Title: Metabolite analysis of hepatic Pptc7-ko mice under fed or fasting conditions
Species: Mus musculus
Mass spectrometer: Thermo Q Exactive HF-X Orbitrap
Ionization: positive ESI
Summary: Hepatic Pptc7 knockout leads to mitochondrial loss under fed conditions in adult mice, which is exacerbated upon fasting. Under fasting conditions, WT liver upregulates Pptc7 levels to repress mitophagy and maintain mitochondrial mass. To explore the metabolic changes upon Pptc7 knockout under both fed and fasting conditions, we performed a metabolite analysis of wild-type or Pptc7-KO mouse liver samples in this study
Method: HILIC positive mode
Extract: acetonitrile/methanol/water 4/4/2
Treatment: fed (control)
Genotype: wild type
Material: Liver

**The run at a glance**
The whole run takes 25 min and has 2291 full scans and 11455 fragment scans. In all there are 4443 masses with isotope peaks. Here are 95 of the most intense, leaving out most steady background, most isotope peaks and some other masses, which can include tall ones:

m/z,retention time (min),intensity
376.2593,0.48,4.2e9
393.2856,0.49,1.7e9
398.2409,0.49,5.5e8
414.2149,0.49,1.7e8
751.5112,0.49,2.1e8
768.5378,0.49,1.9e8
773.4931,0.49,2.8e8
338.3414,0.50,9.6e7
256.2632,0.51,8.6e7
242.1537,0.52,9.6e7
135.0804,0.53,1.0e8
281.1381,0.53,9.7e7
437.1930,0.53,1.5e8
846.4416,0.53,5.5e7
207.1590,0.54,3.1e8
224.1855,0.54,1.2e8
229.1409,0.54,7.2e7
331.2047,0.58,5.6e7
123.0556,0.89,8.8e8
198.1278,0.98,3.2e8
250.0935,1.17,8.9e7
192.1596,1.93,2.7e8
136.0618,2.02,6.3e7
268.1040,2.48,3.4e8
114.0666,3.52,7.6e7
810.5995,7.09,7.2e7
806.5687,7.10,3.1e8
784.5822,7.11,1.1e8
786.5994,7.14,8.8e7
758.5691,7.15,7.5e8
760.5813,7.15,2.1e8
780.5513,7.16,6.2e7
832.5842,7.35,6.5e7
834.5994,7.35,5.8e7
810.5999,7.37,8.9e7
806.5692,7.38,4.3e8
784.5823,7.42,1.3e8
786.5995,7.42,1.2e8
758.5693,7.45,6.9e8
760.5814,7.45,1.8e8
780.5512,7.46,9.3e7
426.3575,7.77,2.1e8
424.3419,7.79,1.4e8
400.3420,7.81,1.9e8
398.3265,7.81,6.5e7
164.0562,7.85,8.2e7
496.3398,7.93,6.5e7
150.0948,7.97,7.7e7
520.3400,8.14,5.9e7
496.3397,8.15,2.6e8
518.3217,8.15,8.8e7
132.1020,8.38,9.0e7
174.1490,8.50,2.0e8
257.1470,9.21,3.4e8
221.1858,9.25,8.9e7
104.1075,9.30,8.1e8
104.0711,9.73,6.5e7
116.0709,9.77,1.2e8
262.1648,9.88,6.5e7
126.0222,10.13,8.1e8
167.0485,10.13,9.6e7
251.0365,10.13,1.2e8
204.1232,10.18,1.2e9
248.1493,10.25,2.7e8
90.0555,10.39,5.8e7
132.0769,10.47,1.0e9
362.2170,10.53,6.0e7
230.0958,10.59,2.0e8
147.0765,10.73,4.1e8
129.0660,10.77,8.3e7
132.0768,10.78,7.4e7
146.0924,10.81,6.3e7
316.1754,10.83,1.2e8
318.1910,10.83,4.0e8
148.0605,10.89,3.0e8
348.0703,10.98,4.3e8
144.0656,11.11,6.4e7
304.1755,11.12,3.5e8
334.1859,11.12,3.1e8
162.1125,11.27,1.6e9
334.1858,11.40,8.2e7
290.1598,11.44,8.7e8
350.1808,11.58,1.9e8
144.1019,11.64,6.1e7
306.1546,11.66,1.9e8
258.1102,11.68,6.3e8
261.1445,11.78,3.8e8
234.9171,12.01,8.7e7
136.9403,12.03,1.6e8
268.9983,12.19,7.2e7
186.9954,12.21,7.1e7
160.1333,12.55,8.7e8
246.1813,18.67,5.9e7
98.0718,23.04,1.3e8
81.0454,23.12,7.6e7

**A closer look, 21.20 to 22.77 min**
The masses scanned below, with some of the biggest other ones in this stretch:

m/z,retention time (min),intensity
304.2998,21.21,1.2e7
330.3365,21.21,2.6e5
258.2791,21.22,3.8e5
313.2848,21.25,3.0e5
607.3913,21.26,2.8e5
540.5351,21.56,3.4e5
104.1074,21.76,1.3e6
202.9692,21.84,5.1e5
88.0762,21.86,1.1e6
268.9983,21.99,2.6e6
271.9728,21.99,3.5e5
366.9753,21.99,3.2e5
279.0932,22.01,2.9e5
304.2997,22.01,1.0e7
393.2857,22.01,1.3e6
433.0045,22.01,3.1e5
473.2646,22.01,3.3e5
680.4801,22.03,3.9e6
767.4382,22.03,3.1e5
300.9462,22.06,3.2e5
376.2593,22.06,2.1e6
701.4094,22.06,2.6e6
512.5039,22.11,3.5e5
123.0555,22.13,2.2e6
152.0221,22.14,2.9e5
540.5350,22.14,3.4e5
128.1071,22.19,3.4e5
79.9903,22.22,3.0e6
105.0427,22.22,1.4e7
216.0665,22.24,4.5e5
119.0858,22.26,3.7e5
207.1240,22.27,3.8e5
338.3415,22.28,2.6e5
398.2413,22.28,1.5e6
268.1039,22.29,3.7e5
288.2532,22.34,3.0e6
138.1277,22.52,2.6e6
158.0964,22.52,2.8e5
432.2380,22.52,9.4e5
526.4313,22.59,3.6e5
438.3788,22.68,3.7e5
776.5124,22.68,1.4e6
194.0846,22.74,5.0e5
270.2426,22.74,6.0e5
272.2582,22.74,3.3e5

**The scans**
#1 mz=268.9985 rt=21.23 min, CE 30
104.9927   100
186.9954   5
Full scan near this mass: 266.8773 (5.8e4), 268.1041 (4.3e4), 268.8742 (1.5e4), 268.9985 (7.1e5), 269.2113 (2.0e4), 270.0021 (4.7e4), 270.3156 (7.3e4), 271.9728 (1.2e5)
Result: Probably not a sample metabolite as such: salt cluster ion, C6H9O6Na4+. Confidence 0.97.

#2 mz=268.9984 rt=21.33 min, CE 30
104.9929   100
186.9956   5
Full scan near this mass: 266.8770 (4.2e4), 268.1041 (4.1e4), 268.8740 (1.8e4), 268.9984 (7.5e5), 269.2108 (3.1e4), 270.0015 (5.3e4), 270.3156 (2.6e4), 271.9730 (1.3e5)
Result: Probably not a sample metabolite as such: salt cluster ion, C6H9O6Na4+. Confidence 0.97.

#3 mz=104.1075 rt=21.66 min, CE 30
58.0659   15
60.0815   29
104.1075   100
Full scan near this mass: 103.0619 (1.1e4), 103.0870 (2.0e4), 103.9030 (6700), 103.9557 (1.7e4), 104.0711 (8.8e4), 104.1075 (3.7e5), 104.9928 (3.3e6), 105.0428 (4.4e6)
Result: Choline, C[N+](C)(C)CCO; C5H14NO, [M]+. No standard was run. Confidence 0.93.
Chance of each structure for C5H14NO [M]+:
  Choline, C[N+](C)(C)CCO, p=93%
  none of these, p=7%
Annotated peaks:
  58.0659 = C3H8N+ dimethyliminium
  60.0815 = C3H10N+ protonated trimethylamine
  104.1075 = C5H14NO+ precursor

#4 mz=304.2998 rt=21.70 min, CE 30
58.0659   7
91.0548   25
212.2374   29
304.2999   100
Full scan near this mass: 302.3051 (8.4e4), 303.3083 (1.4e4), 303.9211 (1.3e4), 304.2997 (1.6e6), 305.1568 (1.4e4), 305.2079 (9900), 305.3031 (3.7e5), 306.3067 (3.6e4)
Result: Benzododecinium, CCCCCCCCCCCC[N+](C)(C)Cc1ccccc1 or a close isomer (C21H38N, [M]+). Confidence 0.95.
Chance of each structure for C21H38N [M]+:
  Benzododecinium, CCCCCCCCCCCC[N+](C)(C)Cc1ccccc1, p=48%
  none of these, p=52%
Annotated peaks:
  58.0659 = C3H8N+
  91.0548 = C7H7+
  212.2374 = C14H30N+ (C7H8 lost)
  304.2999 = C21H38N+ precursor

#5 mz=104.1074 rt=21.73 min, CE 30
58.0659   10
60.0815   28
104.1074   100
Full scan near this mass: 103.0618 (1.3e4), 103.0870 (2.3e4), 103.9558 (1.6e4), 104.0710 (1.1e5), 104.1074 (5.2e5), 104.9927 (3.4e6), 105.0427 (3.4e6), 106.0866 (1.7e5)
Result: Choline, C[N+](C)(C)CCO; C5H14NO, [M]+. No standard was run. Confidence 0.93. Class: Organonitrogen compounds.
Chance of each structure for C5H14NO [M]+:
  Choline, C[N+](C)(C)CCO, p=93%
  none of these, p=7%
Annotated peaks:
  58.0659 = C3H8N+ dimethyliminium
  60.0815 = C3H10N+ protonated trimethylamine
  104.1074 = C5H14NO+ precursor

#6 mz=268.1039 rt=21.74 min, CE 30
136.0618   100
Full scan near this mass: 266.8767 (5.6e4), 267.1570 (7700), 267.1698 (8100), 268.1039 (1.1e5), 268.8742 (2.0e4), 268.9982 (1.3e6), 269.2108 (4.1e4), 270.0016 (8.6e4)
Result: The ion is C10H14N5O4+. Confidence 0.92.
Chance of each structure for C10H13N5O4 [M+H]+:
  2-(hydroxymethyl)-5-(2-imino-1H-purin-9-yl)oxolane-3,4-diol, N=c1nc2c(c[nH]1)ncn2C1OC(CO)C(O)C1O, p=16%
  Adenosine, Nc1ncnc2c1ncn2C1OC(CO)C(O)C1O, p=8%
  2-(6-aminopurin-9-yl)oxane-3,4,5-triol, Nc1ncnc2c1ncn2C1OCC(O)C(O)C1O, p=8%
  Nc1nncc2c1ncn2C1OC(CO)C(O)C1O, p=5%
  none of these, p=63%
Annotated peaks:
  136.0618 = C5H6N5+ (C5H8O4 lost)

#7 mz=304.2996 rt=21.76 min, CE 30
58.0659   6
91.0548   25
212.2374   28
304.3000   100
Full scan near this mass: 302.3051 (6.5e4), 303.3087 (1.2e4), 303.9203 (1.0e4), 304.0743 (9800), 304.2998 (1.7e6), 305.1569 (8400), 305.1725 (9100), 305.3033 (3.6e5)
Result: Benzododecinium, CCCCCCCCCCCC[N+](C)(C)Cc1ccccc1 or a close isomer (C21H38N, [M]+). Confidence 0.95. Class: Benzene and substituted derivatives.
Chance of each structure for C21H38N [M]+:
  Benzododecinium, CCCCCCCCCCCC[N+](C)(C)Cc1ccccc1, p=48%
  none of these, p=52%
Annotated peaks:
  58.0659 = C3H8N+
  91.0548 = C7H7+
  212.2374 = C14H30N+ (C7H8 lost)
  304.3000 = C21H38N+ precursor

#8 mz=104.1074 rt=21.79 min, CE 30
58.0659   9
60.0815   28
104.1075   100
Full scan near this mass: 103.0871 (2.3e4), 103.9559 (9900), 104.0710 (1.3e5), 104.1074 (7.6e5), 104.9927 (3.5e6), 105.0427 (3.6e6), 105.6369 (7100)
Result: Choline, C[N+](C)(C)CCO; C5H14NO, [M]+. No standard was run. Confidence 0.93. Class: Organonitrogen compounds.
Chance of each structure for C5H14NO [M]+:
  Choline, C[N+](C)(C)CCO, p=93%
  none of these, p=7%
Annotated peaks:
  58.0659 = C3H8N+ dimethyliminium
  60.0815 = C3H10N+ protonated trimethylamine
  104.1075 = C5H14NO+ precursor

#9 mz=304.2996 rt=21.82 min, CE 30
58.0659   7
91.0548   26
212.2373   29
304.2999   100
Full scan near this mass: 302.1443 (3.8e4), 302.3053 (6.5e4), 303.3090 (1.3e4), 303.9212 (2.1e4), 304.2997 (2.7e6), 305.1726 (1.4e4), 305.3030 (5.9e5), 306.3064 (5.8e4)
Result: Benzododecinium, CCCCCCCCCCCC[N+](C)(C)Cc1ccccc1 or a close isomer (C21H38N, [M]+). Confidence 0.95. Class: Benzene and substituted derivatives.
Chance of each structure for C21H38N [M]+:
  Benzododecinium, CCCCCCCCCCCC[N+](C)(C)Cc1ccccc1, p=48%
  none of these, p=52%
Annotated peaks:
  58.0659 = C3H8N+
  91.0548 = C7H7+
  212.2373 = C14H30N+ (C7H8 lost)
  304.2999 = C21H38N+ precursor

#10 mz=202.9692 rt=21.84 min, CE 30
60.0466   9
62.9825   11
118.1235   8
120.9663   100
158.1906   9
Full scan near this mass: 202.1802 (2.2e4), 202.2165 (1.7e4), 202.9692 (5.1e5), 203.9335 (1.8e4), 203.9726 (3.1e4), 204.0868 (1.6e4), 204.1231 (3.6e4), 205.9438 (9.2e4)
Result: Likely inorganic or metal-containing ion. Confidence 0.65.

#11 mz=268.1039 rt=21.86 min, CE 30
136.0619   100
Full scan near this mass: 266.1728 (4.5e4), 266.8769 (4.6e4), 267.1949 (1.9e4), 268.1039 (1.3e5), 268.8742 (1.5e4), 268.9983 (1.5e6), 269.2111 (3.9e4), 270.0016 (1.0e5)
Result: The ion is C10H14N5O4+. Confidence 0.91.
Chance of each structure for C10H13N5O4 [M+H]+:
  2-(hydroxymethyl)-5-(2-imino-1H-purin-9-yl)oxolane-3,4-diol, N=c1nc2c(c[nH]1)ncn2C1OC(CO)C(O)C1O, p=11%
  Nc1nncc2c1ncn2C1OC(CO)C(O)C1O, p=5%
  2-(6-aminopurin-9-yl)oxane-3,4,5-triol, Nc1ncnc2c1ncn2C1OCC(O)C(O)C1O, p=4%
  Adenosine, Nc1ncnc2c1ncn2C1OC(CO)C(O)C1O, p=3%
  none of these, p=77%
Annotated peaks:
  136.0619 = C5H6N5+ (C5H8O4 lost)

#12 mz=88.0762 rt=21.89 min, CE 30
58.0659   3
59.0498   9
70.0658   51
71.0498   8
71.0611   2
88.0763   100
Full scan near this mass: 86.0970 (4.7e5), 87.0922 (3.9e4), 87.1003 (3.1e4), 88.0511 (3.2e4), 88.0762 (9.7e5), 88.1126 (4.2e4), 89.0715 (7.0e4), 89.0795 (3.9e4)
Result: Likely formula C4H9NO ([M+H]+, ion C4H10NO+). Confidence 0.86.
Chance of each structure for C4H9NO [M+H]+:
  3-aminobut-3-en-2-ol, C=C(N)C(C)O, p=12%
  1-aminobut-3-en-1-ol, C=CCC(N)O, p=4%
  2-methylazetidin-2-ol, CC1(O)CCN1, p=4%
  none of these, p=80%
Annotated peaks:
  58.0659 = C3H8N+ (CH2O lost)
  59.0498 = C3H7O+ (CH3N lost)
  70.0658 = C4H8N+ (H2O lost)
  71.0498 = C4H7O+ (NH3 lost)
  88.0763 = C4H10NO+ precursor

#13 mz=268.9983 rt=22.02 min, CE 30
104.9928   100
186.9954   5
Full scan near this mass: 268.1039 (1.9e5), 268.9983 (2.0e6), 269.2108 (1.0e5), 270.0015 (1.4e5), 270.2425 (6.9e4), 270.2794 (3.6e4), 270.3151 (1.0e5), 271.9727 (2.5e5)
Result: Probably not a sample metabolite as such: salt cluster ion, C6H9O6Na4+. This scan alone may not settle the call. Confidence 0.95.

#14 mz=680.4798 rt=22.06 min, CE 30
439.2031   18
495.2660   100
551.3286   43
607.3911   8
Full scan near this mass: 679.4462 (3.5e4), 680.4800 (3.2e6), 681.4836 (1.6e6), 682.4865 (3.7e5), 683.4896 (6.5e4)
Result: Tentatively Tris(2,4-di-tert-butylphenyl)phosphate, CC(C)(C)c1ccc(OP(=O)(Oc2ccc(C(C)(C)C)cc2C(C)(C)C)Oc2ccc(C(C)(C)C)cc2C(C)(C)C)c(C(C)(C)C)c1 or a related isomer (C42H63O4P, [M+NH4]+). Confidence 0.63. Class: Organic phosphoric acids and derivatives.
Chance of each structure for C42H63O4P [M+NH4]+:
  Tris(2,4-di-tert-butylphenyl)phosphate, CC(C)(C)c1ccc(OP(=O)(Oc2ccc(C(C)(C)C)cc2C(C)(C)C)Oc2ccc(C(C)(C)C)cc2C(C)(C)C)c(C(C)(C)C)c1, p=32%
  none of these, p=68%
Annotated peaks:
  439.2031 = C26H32O4P+
  495.2660 = C30H40O4P+ (C12H27N lost)
  551.3286 = C34H48O4P+ (C8H19N lost)
  607.3911 = C38H56O4P+ (C4H11N lost)

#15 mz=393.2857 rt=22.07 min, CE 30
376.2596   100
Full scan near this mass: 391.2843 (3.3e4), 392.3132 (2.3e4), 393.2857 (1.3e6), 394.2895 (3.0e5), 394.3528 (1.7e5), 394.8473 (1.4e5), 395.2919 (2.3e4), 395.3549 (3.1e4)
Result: Best ion formula, uncertain: C21H37N4O3+. Confidence 0.72.
Annotated peaks:
  376.2596 = C21H34N3O3+ (NH3 lost)

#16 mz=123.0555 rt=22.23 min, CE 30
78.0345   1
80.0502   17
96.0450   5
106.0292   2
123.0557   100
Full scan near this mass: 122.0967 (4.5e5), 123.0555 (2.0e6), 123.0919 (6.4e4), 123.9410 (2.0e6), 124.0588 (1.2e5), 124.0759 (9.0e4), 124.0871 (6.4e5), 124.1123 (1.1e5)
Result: [M+H]+ of C6H6N2O; best candidate, uncertain: Nicotinamide, NC(=O)c1cccnc1. Confidence 0.64. Class: Pyridines and derivatives.
Chance of each structure for C6H6N2O [M+H]+:
  Nicotinamide, NC(=O)c1cccnc1, p=64%
  none of these, p=36%
Annotated peaks:
  78.0345 = C5H4N+ (CH3NO lost)
  80.0502 = C5H6N+ (HNCO lost)
  96.0450 = C5H6NO+ (HCN lost)
  106.0292 = C6H4NO+ (NH3 lost)
  123.0557 = C6H7N2O+ precursor

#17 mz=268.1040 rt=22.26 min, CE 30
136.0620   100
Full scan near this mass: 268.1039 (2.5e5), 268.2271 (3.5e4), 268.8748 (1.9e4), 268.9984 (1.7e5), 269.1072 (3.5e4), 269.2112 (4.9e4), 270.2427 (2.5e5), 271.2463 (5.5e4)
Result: [M+H]+ of C10H13N5O4; best candidate, uncertain: Adenosine, Nc1ncnc2c1ncn2C1OC(CO)C(O)C1O. Confidence 0.64. Class: Purine nucleosides.
Chance of each structure for C10H13N5O4 [M+H]+:
  Adenosine, Nc1ncnc2c1ncn2C1OC(CO)C(O)C1O, p=64%
  none of these, p=36%
Annotated peaks:
  136.0620 = C5H6N5+ (C5H8O4 lost)

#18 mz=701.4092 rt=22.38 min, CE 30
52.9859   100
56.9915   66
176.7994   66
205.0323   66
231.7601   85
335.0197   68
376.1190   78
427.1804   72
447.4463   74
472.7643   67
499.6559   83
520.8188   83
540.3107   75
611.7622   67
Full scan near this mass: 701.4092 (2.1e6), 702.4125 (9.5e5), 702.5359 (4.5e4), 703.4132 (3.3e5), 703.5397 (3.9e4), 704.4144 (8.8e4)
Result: The ion is C42H63KO4P+. This ion alone may not settle the call.

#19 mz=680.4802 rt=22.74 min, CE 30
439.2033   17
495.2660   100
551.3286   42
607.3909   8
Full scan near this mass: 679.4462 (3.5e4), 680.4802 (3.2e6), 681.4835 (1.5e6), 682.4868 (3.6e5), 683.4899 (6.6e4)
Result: Tentatively Tris(2,4-di-tert-butylphenyl)phosphate, CC(C)(C)c1ccc(OP(=O)(Oc2ccc(C(C)(C)C)cc2C(C)(C)C)Oc2ccc(C(C)(C)C)cc2C(C)(C)C)c(C(C)(C)C)c1 or a related isomer (C42H63O4P, [M+NH4]+). Confidence 0.63. Class: Organic phosphoric acids and derivatives.
Chance of each structure for C42H63O4P [M+NH4]+:
  Tris(2,4-di-tert-butylphenyl)phosphate, CC(C)(C)c1ccc(OP(=O)(Oc2ccc(C(C)(C)C)cc2C(C)(C)C)Oc2ccc(C(C)(C)C)cc2C(C)(C)C)c(C(C)(C)C)c1, p=32%
  none of these, p=68%
Annotated peaks:
  439.2033 = C26H32O4P+
  495.2660 = C30H40O4P+ (C12H27N lost)
  551.3286 = C34H48O4P+ (C8H19N lost)
  607.3909 = C38H56O4P+ (C4H11N lost)

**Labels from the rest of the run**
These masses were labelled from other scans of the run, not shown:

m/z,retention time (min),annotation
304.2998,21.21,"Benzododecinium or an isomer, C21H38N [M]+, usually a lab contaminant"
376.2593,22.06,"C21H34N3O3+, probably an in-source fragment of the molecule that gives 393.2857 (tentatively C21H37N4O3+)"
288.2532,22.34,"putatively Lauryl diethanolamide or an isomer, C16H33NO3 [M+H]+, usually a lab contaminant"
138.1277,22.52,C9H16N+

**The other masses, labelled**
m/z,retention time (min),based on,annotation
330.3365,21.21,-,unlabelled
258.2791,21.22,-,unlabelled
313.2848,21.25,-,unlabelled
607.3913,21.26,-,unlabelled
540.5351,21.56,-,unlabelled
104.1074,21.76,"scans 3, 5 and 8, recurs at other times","Choline, C5H14NO [M]+ (perhaps background, or a peak's tail)"
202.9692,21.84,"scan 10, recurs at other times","probably an inorganic or metal-containing ion (perhaps background, or a peak's tail)"
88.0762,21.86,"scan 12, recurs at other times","probably C4H9NO [M+H]+ (perhaps background, or a peak's tail)"
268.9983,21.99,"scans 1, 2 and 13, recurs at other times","probably a salt cluster ion (perhaps background, or a peak's tail)"
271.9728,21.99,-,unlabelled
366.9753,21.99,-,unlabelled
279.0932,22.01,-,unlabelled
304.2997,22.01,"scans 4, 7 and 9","Benzododecinium or an isomer, C21H38N [M]+, usually a lab contaminant"
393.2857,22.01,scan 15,tentatively C21H37N4O3+
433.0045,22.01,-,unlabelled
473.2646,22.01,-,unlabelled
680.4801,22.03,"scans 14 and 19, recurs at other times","tentatively Tris(2,4-di-tert-butylphenyl)phosphate or an isomer, C42H63O4P [M+NH4]+, usually a lab contaminant (perhaps background, or a peak's tail)"
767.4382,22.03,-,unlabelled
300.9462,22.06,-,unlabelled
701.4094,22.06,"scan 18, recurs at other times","probably C42H63KO4P+ (perhaps background, or a peak's tail)"
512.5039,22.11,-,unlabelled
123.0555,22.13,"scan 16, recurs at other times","tentatively Nicotinamide, C6H6N2O [M+H]+ (perhaps background, or a peak's tail)"
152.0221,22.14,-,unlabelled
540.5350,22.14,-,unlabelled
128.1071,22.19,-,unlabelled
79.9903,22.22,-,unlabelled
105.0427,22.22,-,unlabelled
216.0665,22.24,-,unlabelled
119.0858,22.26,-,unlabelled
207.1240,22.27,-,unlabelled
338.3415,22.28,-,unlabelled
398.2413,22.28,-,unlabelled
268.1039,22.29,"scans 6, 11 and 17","tentatively Adenosine, C10H13N5O4 [M+H]+"
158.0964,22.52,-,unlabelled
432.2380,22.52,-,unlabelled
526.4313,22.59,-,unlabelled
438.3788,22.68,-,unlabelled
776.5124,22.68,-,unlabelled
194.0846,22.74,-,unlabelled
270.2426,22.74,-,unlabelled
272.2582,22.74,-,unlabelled